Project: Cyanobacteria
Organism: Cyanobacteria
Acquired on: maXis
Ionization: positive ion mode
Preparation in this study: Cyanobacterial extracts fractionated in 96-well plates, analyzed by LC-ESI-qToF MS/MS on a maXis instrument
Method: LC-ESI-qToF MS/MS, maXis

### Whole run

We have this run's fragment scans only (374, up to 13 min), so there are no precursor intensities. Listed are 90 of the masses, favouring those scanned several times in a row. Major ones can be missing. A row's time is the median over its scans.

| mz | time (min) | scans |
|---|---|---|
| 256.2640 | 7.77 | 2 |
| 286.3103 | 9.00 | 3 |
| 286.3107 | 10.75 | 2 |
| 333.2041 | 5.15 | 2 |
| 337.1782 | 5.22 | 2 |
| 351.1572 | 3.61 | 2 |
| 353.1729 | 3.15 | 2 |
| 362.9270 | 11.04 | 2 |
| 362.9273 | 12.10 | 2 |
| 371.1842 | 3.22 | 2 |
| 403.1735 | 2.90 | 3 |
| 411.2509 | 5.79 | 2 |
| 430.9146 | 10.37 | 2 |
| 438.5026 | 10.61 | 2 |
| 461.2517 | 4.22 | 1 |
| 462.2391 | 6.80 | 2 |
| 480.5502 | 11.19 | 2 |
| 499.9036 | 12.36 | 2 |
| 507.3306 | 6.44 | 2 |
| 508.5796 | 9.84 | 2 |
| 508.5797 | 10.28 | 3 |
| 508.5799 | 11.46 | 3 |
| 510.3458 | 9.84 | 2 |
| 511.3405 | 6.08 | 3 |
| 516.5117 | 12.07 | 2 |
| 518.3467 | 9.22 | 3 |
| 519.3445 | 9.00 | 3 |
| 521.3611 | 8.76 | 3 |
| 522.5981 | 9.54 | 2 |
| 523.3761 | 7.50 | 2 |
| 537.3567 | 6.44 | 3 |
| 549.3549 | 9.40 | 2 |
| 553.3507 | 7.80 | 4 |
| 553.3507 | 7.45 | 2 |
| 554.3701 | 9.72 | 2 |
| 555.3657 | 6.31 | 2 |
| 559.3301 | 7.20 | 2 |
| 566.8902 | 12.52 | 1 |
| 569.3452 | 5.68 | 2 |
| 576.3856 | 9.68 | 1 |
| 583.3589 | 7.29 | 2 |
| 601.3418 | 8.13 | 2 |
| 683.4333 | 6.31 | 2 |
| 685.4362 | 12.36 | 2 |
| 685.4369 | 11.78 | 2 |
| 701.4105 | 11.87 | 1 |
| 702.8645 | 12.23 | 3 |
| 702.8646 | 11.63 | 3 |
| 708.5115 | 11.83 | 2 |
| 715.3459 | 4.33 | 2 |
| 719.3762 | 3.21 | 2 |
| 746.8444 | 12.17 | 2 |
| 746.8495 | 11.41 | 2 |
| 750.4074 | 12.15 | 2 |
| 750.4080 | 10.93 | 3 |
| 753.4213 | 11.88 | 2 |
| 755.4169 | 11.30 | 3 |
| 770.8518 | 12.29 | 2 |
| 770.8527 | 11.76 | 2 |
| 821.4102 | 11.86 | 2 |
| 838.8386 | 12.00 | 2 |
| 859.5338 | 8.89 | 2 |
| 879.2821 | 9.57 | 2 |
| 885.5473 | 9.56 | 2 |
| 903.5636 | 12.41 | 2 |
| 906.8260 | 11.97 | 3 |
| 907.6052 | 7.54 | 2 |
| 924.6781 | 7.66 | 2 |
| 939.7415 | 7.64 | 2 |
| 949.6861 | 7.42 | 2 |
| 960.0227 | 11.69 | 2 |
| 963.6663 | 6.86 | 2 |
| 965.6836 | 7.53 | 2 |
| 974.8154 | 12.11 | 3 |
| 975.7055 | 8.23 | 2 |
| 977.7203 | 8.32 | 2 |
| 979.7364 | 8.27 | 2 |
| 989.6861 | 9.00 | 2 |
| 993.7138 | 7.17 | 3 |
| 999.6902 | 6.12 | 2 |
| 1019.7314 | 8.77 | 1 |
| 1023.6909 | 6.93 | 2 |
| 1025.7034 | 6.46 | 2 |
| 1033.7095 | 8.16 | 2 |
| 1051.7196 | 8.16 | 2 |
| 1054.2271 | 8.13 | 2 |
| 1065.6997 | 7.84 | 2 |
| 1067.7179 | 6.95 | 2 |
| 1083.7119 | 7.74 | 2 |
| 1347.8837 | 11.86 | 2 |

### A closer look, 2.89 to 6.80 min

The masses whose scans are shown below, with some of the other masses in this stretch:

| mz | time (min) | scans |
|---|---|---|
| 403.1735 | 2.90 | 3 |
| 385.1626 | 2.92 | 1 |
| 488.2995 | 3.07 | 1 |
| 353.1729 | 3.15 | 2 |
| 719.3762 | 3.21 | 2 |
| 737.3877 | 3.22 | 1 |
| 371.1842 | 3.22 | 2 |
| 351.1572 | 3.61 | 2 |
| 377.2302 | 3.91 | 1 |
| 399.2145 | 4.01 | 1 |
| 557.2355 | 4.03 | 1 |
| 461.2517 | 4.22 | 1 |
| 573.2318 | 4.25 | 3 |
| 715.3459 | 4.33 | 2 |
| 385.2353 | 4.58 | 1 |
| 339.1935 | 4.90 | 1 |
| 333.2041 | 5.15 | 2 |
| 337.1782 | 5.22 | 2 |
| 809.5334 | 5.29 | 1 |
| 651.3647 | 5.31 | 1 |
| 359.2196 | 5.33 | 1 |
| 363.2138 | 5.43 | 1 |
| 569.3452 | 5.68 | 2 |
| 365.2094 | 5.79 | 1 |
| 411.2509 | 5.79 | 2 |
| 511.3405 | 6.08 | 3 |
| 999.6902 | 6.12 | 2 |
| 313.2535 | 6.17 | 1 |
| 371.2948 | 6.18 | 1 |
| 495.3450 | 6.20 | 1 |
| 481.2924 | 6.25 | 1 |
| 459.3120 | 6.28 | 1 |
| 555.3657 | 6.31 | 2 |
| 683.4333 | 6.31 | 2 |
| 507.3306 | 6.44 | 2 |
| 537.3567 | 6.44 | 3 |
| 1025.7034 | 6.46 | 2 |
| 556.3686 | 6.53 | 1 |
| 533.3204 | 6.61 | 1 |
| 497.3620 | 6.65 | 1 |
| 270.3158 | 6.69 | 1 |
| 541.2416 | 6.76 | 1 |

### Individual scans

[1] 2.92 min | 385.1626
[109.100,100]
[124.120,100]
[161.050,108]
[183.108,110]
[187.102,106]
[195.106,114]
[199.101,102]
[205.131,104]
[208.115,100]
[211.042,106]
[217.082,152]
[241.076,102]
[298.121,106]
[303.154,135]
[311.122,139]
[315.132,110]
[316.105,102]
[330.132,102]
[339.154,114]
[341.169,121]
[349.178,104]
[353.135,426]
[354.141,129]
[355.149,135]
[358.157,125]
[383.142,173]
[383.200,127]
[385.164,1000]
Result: Losses from the precursor: CH2O to 355.149, CH4O to 353.135, CO2 to 341.169, CH2O2 to 339.154. Assigned ions: 353.135 C19H22NaO5+, 311.122 C17H20NaO4+, 217.082 C11H14NaO3+. Best ion formula, uncertain: C20H26NaO6+.

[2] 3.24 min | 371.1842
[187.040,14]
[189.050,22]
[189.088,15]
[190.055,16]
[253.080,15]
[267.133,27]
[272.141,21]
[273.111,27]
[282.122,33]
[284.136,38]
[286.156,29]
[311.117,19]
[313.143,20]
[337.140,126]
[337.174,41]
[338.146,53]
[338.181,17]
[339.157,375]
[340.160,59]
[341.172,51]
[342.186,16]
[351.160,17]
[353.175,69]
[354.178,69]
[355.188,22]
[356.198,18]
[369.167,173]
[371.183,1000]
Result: Losses from the precursor: H2O to 353.175, CH2O to 341.172, CH4O to 339.157. Best ion formula, uncertain: C20H28NaO5+. Another ion of the same compound would help confirm this.

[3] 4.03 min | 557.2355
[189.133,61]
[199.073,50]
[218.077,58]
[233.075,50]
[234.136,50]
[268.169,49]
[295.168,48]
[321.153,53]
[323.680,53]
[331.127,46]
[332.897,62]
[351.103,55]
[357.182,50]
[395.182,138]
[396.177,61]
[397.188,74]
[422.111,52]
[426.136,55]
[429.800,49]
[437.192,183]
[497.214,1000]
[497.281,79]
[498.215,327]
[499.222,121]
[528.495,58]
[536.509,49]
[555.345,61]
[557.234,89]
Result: Losses from the precursor: C2H4O2 to 497.214, C6H10O5 to 395.182. Best ion formula, uncertain: C28H38NaO10+.
Structure candidates for C28H38O10 [M+Na]+, most likely first:
Taxin B, CC(=O)OC1CC2C(OC(C)=O)C=C3CC(C)(C(=O)C(OC(C)=O)C(=C1C)C2(C)C)C(OC(C)=O)CC3O 0.19
not listed 0.81

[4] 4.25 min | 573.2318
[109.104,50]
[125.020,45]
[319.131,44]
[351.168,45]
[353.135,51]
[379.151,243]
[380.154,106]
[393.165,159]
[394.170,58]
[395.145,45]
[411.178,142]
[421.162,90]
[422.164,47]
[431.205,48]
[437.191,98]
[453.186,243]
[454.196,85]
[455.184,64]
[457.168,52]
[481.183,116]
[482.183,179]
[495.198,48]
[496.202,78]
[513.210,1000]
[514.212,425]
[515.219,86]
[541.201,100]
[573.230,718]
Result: Losses from the precursor: C2H4O2 to 513.210, C6H10O5 to 411.178, C6H12O6 to 393.165. Likely formula C28H38O11 ([M+Na]+, ion C28H38NaO11+).

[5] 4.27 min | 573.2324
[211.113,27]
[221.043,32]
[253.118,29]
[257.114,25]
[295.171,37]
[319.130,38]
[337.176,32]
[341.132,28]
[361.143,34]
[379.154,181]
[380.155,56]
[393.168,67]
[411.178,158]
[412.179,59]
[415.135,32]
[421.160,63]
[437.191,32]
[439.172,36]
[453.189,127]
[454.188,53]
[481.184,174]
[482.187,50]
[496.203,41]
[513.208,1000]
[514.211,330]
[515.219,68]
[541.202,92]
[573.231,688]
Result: Losses from the precursor: C2H4O2 to 513.208, C6H10O5 to 411.178. Assigned ions: 541.202 C27H34NaO10+, 393.168 C22H26NaO5+. Likely formula C28H38O11 ([M+Na]+, ion C28H38NaO11+).

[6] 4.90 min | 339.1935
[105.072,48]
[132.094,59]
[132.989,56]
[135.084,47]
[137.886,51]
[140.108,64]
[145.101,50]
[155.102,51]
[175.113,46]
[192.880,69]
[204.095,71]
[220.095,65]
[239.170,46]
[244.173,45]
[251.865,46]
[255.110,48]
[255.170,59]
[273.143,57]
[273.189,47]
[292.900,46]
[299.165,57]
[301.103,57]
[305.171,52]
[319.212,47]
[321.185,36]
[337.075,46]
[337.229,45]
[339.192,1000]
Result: Best ion formula, uncertain: C20H28NaO3+. Another ion of the same compound would help confirm this.

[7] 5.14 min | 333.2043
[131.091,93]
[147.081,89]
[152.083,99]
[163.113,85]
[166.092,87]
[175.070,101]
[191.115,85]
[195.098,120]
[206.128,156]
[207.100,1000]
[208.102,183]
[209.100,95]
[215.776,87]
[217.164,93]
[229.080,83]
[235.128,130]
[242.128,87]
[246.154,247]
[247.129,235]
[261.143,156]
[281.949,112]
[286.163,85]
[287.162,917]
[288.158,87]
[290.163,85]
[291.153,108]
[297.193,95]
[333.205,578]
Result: Losses from the precursor: C2H6O to 287.162. Likely formula C18H30O4 ([M+Na]+, ion C18H30NaO4+). A better scan would help confirm this.

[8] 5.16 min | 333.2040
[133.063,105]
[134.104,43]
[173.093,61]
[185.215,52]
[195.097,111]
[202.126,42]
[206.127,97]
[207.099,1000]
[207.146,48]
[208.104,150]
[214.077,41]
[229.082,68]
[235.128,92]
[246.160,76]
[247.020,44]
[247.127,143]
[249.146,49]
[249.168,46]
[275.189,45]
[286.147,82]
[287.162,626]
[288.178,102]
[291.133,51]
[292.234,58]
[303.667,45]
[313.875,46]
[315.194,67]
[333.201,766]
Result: Losses from the precursor: C2H6O to 287.162. Likely formula C18H30O4 ([M+Na]+, ion C18H30NaO4+).

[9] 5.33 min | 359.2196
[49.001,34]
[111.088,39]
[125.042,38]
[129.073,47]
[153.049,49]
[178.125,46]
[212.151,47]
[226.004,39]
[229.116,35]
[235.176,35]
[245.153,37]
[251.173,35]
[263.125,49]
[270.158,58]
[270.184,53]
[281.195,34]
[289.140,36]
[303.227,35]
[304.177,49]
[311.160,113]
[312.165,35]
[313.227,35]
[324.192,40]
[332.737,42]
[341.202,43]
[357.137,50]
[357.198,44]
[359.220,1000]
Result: Best ion formula, uncertain: C20H32NaO4+. A better scan would help confirm this.

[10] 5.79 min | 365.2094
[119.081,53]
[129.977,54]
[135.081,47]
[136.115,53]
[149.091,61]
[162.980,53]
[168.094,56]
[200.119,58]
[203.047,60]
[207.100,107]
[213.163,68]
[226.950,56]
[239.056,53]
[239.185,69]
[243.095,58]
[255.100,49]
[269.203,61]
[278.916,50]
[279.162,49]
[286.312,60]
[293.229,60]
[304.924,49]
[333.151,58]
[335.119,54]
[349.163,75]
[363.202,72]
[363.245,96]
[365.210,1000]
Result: Best ion formula, uncertain: C22H30NaO3+. Another ion of the same compound would help confirm this.

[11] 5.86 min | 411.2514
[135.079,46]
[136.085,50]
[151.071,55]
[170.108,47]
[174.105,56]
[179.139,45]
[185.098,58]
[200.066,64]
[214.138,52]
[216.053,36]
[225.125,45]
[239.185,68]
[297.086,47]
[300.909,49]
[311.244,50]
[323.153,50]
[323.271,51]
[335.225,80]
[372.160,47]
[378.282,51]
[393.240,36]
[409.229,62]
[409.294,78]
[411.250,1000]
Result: Losses from the precursor: H2O to 393.240. Best ion formula, uncertain: C24H36NaO4+. Another ion of the same compound would help confirm this.

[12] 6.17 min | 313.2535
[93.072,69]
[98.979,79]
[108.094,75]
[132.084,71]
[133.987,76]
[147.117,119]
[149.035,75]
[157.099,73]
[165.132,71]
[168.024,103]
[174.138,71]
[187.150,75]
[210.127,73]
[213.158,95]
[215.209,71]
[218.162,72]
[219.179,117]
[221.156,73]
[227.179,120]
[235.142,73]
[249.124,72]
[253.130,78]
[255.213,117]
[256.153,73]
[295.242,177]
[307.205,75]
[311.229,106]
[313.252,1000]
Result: Losses from the precursor: H2O to 295.242. Best ion formula, uncertain: C22H33O+.

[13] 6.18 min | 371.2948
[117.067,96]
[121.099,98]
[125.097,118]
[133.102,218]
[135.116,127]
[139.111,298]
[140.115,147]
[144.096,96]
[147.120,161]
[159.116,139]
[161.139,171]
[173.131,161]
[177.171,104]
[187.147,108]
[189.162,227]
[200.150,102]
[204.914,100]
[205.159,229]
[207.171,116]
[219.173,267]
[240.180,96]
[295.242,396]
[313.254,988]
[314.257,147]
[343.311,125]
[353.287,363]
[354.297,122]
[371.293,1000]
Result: Ion formula C25H39O2+; adduct and structure open.

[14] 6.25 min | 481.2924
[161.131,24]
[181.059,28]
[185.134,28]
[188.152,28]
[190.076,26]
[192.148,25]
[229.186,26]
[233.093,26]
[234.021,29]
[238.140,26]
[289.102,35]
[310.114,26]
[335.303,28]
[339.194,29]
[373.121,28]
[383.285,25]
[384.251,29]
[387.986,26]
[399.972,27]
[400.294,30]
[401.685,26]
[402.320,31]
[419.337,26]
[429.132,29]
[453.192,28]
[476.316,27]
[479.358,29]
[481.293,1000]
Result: Best ion formula, uncertain: C28H42NaO5+. Another ion of the same compound would help confirm this.

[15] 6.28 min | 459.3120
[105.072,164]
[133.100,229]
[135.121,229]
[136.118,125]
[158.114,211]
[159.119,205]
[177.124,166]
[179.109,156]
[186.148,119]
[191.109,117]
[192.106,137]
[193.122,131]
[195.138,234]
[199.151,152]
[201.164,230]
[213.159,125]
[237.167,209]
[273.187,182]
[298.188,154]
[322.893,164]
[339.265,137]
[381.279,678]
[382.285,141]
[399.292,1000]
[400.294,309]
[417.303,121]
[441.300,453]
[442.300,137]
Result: Losses from the precursor: H2O to 441.300, C2H2O to 417.303, C2H4O2 to 399.292. Fragments: 441.300 C28H41O4+, 399.292 C26H39O3+, 381.279 C26H37O2+, 201.164 C15H21+, 195.138 C12H19O2+, 133.100 C10H13+. Best ion formula, uncertain: C28H43O5+.
Structure candidates for C28H42O5 [M+H]+, most likely first:
CC(=O)OCC12CCCC(C)(C)C1CCC1(C)C2CC(O)C2(C)C(C=O)C(C(C)=O)=CCC12 0.08
CC(=O)OCC12CCCC(C)(C)C1CCC1(C)C2CC2OC(=O)C3C(C(C)O)=CCC1C23C 0.04
not listed 0.88

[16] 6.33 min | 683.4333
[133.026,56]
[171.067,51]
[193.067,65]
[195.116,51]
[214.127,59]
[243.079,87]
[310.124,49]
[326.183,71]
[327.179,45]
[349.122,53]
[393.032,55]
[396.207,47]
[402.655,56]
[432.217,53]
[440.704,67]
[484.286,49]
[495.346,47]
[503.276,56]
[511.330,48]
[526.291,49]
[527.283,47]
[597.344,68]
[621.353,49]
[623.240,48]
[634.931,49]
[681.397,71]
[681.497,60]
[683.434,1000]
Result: Best ion formula, uncertain: C35H64NaO11+. Another ion of the same compound would help confirm this.

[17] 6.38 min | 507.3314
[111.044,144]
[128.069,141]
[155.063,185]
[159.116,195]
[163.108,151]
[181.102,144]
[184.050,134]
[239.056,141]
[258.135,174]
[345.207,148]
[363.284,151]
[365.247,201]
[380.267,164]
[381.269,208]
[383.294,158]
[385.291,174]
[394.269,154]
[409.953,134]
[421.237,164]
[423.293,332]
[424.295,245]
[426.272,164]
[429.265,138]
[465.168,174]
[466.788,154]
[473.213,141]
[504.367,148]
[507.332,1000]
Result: Best ion formula, uncertain: C29H47O7+. A better scan would help confirm this.

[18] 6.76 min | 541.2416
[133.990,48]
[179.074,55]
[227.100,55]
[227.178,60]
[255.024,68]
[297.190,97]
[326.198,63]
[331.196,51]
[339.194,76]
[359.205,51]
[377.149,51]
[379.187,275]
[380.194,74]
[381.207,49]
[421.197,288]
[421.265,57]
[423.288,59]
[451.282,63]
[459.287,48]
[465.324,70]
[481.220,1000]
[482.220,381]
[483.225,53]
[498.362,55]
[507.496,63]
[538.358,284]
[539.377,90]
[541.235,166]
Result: Losses from the precursor: C2H4O2 to 481.220, C6H10O5 to 379.187. Best ion formula, uncertain: C28H38NaO9+.
Structure candidates for C28H38O9 [M+Na]+, most likely first:
C=C1C(=O)C23C(OC(C)=O)CC4C(C)(C)CCC(OC(C)=O)C4(C)C2C(OC(C)=O)CC1C3OC(C)=O 0.12
C=C1C(=O)C23C(OC(C)=O)CC4C(C)(C)CCC(OC(C)=O)C4(C)C2CC(OC(C)=O)C1C3OC(C)=O 0.06
not listed 0.82

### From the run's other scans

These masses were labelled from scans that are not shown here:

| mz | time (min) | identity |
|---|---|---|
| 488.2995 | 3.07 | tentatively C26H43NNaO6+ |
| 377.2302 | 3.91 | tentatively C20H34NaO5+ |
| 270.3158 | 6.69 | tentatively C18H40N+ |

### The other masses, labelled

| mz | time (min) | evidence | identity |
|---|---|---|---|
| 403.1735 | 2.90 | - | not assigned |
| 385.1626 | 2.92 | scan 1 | tentatively C20H26NaO6+ |
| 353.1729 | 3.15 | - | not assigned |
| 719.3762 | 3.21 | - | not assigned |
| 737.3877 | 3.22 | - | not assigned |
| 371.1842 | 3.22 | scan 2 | tentatively C20H28NaO5+ |
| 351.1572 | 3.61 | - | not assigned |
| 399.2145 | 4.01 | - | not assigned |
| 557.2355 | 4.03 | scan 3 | tentatively C28H38NaO10+ |
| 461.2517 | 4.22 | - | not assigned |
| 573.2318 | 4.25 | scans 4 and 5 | probably C28H38O11 [M+Na]+ |
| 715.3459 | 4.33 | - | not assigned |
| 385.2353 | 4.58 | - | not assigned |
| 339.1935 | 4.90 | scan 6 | tentatively C20H28NaO3+ |
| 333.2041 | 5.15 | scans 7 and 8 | probably C18H30O4 [M+Na]+ |
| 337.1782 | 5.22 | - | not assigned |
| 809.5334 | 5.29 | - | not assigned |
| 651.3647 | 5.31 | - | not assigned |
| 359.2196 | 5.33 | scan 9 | tentatively C20H32NaO4+ |
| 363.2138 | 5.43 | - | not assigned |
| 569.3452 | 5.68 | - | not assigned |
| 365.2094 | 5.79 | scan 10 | tentatively C22H30NaO3+ |
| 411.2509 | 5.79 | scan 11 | tentatively C24H36NaO4+ |
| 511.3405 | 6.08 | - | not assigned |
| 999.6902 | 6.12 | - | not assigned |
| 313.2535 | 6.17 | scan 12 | tentatively C22H33O+ |
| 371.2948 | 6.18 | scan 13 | C25H39O2+ |
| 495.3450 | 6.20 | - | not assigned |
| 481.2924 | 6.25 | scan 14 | tentatively C28H42NaO5+ |
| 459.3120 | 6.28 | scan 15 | tentatively C28H43O5+ |
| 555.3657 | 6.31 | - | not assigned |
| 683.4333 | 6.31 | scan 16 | tentatively C35H64NaO11+ |
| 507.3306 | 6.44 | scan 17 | tentatively C29H47O7+ |
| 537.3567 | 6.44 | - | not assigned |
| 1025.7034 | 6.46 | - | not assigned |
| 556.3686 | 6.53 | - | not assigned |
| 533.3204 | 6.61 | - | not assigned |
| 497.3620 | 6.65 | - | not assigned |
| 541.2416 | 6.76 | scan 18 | tentatively C28H38NaO9+ |